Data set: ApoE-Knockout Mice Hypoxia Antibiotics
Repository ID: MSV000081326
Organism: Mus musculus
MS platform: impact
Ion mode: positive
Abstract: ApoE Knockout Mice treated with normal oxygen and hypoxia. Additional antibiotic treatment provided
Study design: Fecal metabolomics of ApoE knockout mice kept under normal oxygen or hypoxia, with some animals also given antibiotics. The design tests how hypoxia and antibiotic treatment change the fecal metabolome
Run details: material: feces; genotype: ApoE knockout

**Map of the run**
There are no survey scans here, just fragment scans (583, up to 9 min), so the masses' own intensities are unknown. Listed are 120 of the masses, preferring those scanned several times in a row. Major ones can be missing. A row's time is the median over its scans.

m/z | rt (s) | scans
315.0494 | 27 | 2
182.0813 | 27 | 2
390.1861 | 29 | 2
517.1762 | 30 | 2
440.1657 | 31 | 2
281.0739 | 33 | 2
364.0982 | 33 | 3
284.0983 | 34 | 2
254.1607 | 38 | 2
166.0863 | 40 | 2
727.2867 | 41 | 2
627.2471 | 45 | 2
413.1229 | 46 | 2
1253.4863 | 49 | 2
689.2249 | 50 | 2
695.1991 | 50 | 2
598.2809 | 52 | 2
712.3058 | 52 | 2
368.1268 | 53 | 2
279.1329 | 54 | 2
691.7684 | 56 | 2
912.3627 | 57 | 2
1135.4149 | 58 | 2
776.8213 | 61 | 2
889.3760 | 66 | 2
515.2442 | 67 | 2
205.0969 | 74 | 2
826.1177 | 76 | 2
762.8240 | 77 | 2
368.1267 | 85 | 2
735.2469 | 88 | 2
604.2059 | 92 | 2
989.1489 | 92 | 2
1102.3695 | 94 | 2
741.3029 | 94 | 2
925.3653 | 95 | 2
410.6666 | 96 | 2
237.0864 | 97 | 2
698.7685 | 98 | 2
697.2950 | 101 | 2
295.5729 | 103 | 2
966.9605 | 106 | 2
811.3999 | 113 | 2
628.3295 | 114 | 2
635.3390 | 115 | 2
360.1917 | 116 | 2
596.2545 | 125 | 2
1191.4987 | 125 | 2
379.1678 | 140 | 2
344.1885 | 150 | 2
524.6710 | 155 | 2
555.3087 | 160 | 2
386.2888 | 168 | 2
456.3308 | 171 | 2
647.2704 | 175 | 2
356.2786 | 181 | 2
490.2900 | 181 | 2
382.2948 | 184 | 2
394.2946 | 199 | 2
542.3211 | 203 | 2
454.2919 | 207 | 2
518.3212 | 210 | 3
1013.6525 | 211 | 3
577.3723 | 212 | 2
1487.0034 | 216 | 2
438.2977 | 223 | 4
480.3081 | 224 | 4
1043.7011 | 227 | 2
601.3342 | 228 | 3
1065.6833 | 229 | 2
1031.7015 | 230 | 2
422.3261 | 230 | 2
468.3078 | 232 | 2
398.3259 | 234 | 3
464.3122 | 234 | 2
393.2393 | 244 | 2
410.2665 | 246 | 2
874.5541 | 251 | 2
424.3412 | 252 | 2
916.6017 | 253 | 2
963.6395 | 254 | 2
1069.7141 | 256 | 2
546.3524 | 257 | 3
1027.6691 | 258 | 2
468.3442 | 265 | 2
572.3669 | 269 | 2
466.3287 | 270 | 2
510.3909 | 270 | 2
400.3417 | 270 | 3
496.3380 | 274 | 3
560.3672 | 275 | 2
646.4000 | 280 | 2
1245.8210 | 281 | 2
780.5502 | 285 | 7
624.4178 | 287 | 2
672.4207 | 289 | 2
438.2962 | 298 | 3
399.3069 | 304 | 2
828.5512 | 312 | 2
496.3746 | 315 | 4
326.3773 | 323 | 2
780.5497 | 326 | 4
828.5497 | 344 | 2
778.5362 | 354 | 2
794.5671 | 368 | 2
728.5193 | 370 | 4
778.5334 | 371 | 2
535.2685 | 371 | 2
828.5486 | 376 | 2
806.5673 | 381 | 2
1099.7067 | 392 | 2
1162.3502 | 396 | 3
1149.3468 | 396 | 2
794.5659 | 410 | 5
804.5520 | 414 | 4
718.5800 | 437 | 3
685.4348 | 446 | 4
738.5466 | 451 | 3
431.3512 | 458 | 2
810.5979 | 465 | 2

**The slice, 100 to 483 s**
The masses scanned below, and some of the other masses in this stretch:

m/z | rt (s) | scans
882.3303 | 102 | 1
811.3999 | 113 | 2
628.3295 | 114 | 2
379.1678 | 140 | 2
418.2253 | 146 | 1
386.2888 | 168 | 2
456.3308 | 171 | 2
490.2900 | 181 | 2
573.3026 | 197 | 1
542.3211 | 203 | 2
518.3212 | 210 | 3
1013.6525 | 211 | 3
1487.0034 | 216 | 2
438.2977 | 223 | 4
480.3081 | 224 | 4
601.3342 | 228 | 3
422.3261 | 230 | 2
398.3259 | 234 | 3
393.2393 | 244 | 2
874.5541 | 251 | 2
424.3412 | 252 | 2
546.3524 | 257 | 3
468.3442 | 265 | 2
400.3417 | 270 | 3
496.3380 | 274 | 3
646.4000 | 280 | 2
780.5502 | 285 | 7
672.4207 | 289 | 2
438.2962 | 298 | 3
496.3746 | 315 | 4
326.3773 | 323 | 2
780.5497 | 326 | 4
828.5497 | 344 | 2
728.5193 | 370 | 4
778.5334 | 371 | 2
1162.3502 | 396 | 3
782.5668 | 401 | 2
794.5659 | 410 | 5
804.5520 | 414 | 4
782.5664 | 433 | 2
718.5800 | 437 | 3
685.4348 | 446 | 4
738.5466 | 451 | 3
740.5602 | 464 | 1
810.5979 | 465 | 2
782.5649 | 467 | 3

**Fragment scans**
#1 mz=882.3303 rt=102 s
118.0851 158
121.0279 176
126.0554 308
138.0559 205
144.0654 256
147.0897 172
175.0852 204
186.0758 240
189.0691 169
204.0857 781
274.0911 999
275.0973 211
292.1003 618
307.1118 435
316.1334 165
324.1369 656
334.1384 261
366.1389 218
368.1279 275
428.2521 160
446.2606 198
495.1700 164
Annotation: Small ions: 144.0654 C6H10NO3+, 126.0554 C6H8NO2+.

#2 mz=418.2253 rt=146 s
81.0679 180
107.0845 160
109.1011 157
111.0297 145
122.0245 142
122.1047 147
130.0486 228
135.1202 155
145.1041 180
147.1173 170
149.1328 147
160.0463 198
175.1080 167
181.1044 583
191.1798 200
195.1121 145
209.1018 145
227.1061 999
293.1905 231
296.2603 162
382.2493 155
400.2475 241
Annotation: Neutral losses: HCl to 382.2493. Small ions: 149.1328 C11H17+, 147.1173 C11H15+, 109.1011 C8H13+.

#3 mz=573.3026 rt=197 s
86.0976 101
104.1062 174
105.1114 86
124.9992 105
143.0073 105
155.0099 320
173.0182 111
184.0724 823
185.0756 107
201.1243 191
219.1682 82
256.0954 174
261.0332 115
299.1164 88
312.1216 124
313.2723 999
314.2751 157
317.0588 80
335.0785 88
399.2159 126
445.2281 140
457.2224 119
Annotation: Small ions: 104.1062 C5H14NO+. Commonly read as 104.1062 (choline), though other structures fit.

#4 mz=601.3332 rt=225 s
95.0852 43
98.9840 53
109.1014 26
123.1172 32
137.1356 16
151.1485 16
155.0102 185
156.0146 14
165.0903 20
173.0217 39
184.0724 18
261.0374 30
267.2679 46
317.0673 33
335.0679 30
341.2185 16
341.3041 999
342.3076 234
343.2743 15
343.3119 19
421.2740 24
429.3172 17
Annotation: Probably LPI 18:0, C27H53O12P, as [M+H]+.
Peak assignments: 95.0852 C7H11+; 98.9840 H4O4P+; 155.0102 C3H8O5P+; 267.2679 C18H35O+; 341.3041 C21H41O3+

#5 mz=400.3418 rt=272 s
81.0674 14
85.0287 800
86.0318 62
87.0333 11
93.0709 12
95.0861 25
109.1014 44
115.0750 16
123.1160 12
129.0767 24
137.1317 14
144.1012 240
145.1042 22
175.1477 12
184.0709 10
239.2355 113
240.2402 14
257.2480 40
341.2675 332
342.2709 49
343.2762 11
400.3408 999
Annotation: Level 3: CAR 16:0 | C23H45NO4 | [M+H]+.
Peak assignments: 85.0287 C4H5O2+; 109.1014 C8H13+; 144.1012 C7H14NO2+; 257.2480 C16H33O2+ (C7H13NO2 lost); 341.2675 C20H37O4+ (C3H9N lost); 400.3408 C23H46NO4+ (precursor)

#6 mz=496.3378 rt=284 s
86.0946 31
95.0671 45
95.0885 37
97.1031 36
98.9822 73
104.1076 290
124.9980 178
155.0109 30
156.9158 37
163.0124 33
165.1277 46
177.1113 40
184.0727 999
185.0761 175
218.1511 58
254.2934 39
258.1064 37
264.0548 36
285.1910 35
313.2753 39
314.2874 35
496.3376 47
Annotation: LPC 16:0, C24H50NO7P, [M+H]+; lysophosphatidylcholine by its class-specific fragments.
Peak assignments: 104.1076 C5H14NO+; 165.1277 C11H17O+; 184.0727 C5H15NO4P+; 496.3376 C24H51NO7P+ (precursor)

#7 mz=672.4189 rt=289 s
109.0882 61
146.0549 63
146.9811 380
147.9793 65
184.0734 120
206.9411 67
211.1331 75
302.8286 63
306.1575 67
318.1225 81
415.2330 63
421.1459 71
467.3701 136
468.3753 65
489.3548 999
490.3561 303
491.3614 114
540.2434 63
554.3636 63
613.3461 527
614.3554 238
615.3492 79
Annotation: Lipid PC 25:1;O (C33H64NO9P, [M+Na]+); chains and positions are not fixed.
Peak assignments: 146.9811 C2H5NaO4P+; 147.9793 C3H3NO4P+; 211.1331 C12H19O3+; 467.3701 C26H52NaO5+; 489.3548 C28H50NaO5+ (C5H14NO4P lost); 613.3461 C30H55NaO9P+ (C3H9N lost)

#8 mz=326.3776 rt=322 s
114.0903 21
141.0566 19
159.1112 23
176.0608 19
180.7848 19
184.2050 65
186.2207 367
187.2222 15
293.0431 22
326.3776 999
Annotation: [M]+ of C22H48N: Didecyl-dimethylammonium, CCCCCCCCCC[N+](C)(C)CCCCCCCCCC, or an isomer much like it. Likely class: Organonitrogen compounds.
Peak assignments: 184.2050 C12H26N+ (C10H22 lost); 186.2207 C12H28N+ (C10H20 lost); 326.3776 C22H48N+ (precursor)
Candidates for C22H48N [M]+, with the chance of each: Didecyl-dimethylammonium, CCCCCCCCCC[N+](C)(C)CCCCCCCCCC (0.47); none of these (0.53)

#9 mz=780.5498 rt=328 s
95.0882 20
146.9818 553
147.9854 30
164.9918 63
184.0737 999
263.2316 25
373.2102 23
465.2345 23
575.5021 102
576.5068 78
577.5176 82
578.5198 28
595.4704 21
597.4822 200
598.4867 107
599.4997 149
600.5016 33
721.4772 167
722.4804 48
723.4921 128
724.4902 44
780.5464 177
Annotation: Composition C42H80NNaO8P+; not identified further. Likely class: Glycerophospholipids.
Peak assignments: 146.9818 C2H5NaO4P+; 164.9918 C2H7NaO5P+; 599.4997 C37H68NaO4+ (C5H12NO4P lost); 721.4772 C39H71NaO8P+ (C3H9N lost); 723.4921 C39H73NaO8P+ (C3H7N lost); 724.4902 C38H72NNaO8P+ (C4H8 lost); 780.5464 C42H80NNaO8P+ (precursor)

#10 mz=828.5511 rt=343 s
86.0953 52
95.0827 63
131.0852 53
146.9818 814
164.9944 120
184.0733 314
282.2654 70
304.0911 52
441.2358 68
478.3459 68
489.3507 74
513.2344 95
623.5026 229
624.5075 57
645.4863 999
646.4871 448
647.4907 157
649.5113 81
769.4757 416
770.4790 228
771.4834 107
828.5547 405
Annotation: Composition C46H80NNaO8P+; not identified further.
Peak assignments: 131.0852 C10H11+; 146.9818 C2H5NaO4P+; 304.0911 C10H20NNaO6P+; 441.2358 C21H39NaO6P+; 478.3459 C28H49NO3P+; 489.3507 C30H50O3P+; 769.4757 C43H71NaO8P+ (C3H9N lost); 828.5547 C46H80NNaO8P+ (precursor)

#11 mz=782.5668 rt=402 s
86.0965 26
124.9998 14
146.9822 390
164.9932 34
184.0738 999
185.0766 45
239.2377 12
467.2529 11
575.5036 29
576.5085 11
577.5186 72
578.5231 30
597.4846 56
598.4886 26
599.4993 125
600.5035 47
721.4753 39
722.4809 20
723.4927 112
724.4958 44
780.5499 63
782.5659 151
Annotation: Composition C42H82NNaO8P+; not identified further.
Peak assignments: 146.9822 C2H5NaO4P+; 599.4993 C37H68NaO4+ (C5H14NO4P lost); 723.4927 C39H73NaO8P+ (C3H9N lost); 782.5659 C42H82NNaO8P+ (precursor)

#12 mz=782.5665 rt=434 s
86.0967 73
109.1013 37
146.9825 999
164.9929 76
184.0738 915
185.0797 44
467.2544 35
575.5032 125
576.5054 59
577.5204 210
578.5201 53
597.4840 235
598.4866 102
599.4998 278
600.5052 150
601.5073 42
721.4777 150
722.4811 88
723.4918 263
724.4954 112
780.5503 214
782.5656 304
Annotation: Composition C42H82NNaO8P+; not identified further.
Peak assignments: 86.0967 C5H12N+; 146.9825 C2H5NaO4P+; 164.9929 C2H7NaO5P+; 575.5032 C37H67O4+; 577.5204 C37H69O4+; 599.4998 C37H68NaO4+ (C5H14NO4P lost); 723.4918 C39H73NaO8P+ (C3H9N lost); 782.5656 C42H82NNaO8P+ (precursor)

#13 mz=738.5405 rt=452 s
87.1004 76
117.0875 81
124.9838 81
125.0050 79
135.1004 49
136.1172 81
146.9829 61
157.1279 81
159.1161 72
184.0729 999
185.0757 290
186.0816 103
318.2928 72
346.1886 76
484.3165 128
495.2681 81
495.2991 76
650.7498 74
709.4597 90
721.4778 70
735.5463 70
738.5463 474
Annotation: Lipid PC O-34:5 (C42H76NO7P, [M+H]+); chains and positions are not fixed.
Peak assignments: 159.1161 C12H15+; 184.0729 C5H15NO4P+; 484.3165 C26H47NO5P+; 738.5463 C42H77NO7P+ (precursor)

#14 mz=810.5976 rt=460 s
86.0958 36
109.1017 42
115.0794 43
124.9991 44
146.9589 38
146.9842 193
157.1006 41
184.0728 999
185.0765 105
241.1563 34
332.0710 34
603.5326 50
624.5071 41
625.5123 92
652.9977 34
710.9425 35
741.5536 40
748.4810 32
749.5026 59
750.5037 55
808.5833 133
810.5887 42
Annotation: C46H85NO8P+; most likely C46H84NO8P as [M+H]+. No structure assigned. Likely class: Glycerophospholipids.
Peak assignments: 109.1017 C8H13+; 124.9991 C2H6O4P+; 146.9842 C4H4O4P+; 157.1006 C12H13+; 184.0728 C5H15NO4P+; 603.5326 C39H71O4+

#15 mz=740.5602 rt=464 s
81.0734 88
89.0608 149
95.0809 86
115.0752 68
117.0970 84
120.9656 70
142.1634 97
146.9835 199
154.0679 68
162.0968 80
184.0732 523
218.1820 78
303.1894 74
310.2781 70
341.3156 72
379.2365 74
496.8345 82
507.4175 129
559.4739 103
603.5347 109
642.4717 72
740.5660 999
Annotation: Small ions: 115.0752 C6H11O2+.

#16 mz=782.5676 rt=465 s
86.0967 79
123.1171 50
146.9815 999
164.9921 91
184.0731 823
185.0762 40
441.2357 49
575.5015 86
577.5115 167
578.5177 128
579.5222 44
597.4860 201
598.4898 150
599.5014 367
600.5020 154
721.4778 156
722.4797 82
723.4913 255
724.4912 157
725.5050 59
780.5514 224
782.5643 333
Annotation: C42H82NNaO8P+; most likely C42H82NO8P as [M+Na]+. No structure assigned.
Peak assignments: 86.0967 C5H12N+; 123.1171 C9H15+; 146.9815 C2H5NaO4P+; 164.9921 C2H7NaO5P+; 441.2357 C21H39NaO6P+; 723.4913 C39H73NaO8P+ (C3H9N lost); 724.4912 C38H72NNaO8P+ (C4H10 lost); 782.5643 C42H82NNaO8P+ (precursor)

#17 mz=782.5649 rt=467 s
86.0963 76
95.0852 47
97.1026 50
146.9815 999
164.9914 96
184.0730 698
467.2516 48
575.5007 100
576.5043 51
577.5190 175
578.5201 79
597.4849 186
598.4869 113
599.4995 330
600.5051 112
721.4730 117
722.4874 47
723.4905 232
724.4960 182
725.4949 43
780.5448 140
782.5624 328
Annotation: C42H82NNaO8P+; most likely C42H82NO8P as [M+Na]+. No structure assigned.
Peak assignments: 86.0963 C5H12N+; 95.0852 C7H11+; 146.9815 C2H5NaO4P+; 164.9914 C2H7NaO5P+; 467.2516 C23H41NaO6P+; 577.5190 C37H69O4+; 599.4995 C37H68NaO4+ (C5H14NO4P lost); 723.4905 C39H73NaO8P+ (C3H9N lost); 782.5624 C42H82NNaO8P+ (precursor)

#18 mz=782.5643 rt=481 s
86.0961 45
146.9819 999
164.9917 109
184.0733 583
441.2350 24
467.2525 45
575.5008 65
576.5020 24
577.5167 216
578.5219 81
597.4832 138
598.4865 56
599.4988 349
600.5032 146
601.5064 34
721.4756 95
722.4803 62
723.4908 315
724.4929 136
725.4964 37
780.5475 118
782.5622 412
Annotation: Composition C42H82NNaO8P+; not identified further.
Peak assignments: 86.0961 C5H12N+; 146.9819 C2H5NaO4P+; 164.9917 C2H7NaO5P+; 467.2525 C23H41NaO6P+; 599.4988 C37H68NaO4+ (C5H14NO4P lost); 723.4908 C39H73NaO8P+ (C3H9N lost); 782.5622 C42H82NNaO8P+ (precursor)

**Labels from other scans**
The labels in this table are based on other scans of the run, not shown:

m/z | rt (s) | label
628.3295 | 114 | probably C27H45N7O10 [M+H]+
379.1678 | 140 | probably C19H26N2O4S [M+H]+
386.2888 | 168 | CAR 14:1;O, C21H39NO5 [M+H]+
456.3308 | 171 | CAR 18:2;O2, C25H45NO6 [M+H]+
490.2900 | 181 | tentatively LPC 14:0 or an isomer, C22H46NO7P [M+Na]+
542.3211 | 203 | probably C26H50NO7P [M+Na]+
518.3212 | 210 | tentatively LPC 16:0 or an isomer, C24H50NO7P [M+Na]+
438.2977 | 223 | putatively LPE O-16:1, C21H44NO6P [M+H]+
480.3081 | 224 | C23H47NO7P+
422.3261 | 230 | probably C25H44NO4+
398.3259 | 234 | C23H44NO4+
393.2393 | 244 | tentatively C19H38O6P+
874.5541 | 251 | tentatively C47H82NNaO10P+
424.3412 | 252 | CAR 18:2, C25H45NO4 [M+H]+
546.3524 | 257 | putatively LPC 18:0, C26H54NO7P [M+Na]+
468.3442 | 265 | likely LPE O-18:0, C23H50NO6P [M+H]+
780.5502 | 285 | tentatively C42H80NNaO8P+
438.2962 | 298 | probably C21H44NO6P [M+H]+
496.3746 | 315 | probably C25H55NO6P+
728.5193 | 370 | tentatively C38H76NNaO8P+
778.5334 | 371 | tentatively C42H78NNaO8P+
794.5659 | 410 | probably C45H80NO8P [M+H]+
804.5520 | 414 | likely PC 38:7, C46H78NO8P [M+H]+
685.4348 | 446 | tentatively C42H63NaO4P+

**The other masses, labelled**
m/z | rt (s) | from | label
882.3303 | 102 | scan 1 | unlabelled
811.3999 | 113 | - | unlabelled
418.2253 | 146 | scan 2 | unlabelled
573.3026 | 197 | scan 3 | unlabelled
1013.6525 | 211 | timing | probably [2M+Na]+ of the molecule that gives 518.3212 (tentatively LPC 16:0 or an isomer)
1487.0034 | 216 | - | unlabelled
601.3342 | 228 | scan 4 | likely LPI 18:0, C27H53O12P [M+H]+
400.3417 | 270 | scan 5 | CAR 16:0, C23H45NO4 [M+H]+
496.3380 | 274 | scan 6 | LPC 16:0, C24H50NO7P [M+H]+
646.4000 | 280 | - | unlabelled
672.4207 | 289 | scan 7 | PC 25:1;O, C33H64NO9P [M+Na]+
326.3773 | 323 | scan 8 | Didecyl-dimethylammonium or an isomer, C22H48N [M]+, usually a lab contaminant
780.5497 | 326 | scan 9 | C42H80NNaO8P+
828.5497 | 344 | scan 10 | C46H80NNaO8P+
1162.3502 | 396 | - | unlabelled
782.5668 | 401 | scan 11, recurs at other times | C42H82NNaO8P+ (perhaps background, or a peak's tail)
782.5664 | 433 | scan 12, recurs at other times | C42H82NNaO8P+ (perhaps background, or a peak's tail)
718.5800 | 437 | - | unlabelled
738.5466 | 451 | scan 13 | PC O-34:5, C42H76NO7P [M+H]+
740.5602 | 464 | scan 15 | unlabelled
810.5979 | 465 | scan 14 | probably C46H84NO8P [M+H]+
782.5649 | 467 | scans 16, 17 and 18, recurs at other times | probably C42H82NO8P [M+Na]+ (perhaps background, or a peak's tail)

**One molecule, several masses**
- At 210 s, 2 masses probably come from one molecule, tentatively LPC 16:0 or an isomer (C24H50NO7P): 518.3212 [M+Na]+ and 1013.6525 [2M+Na]+.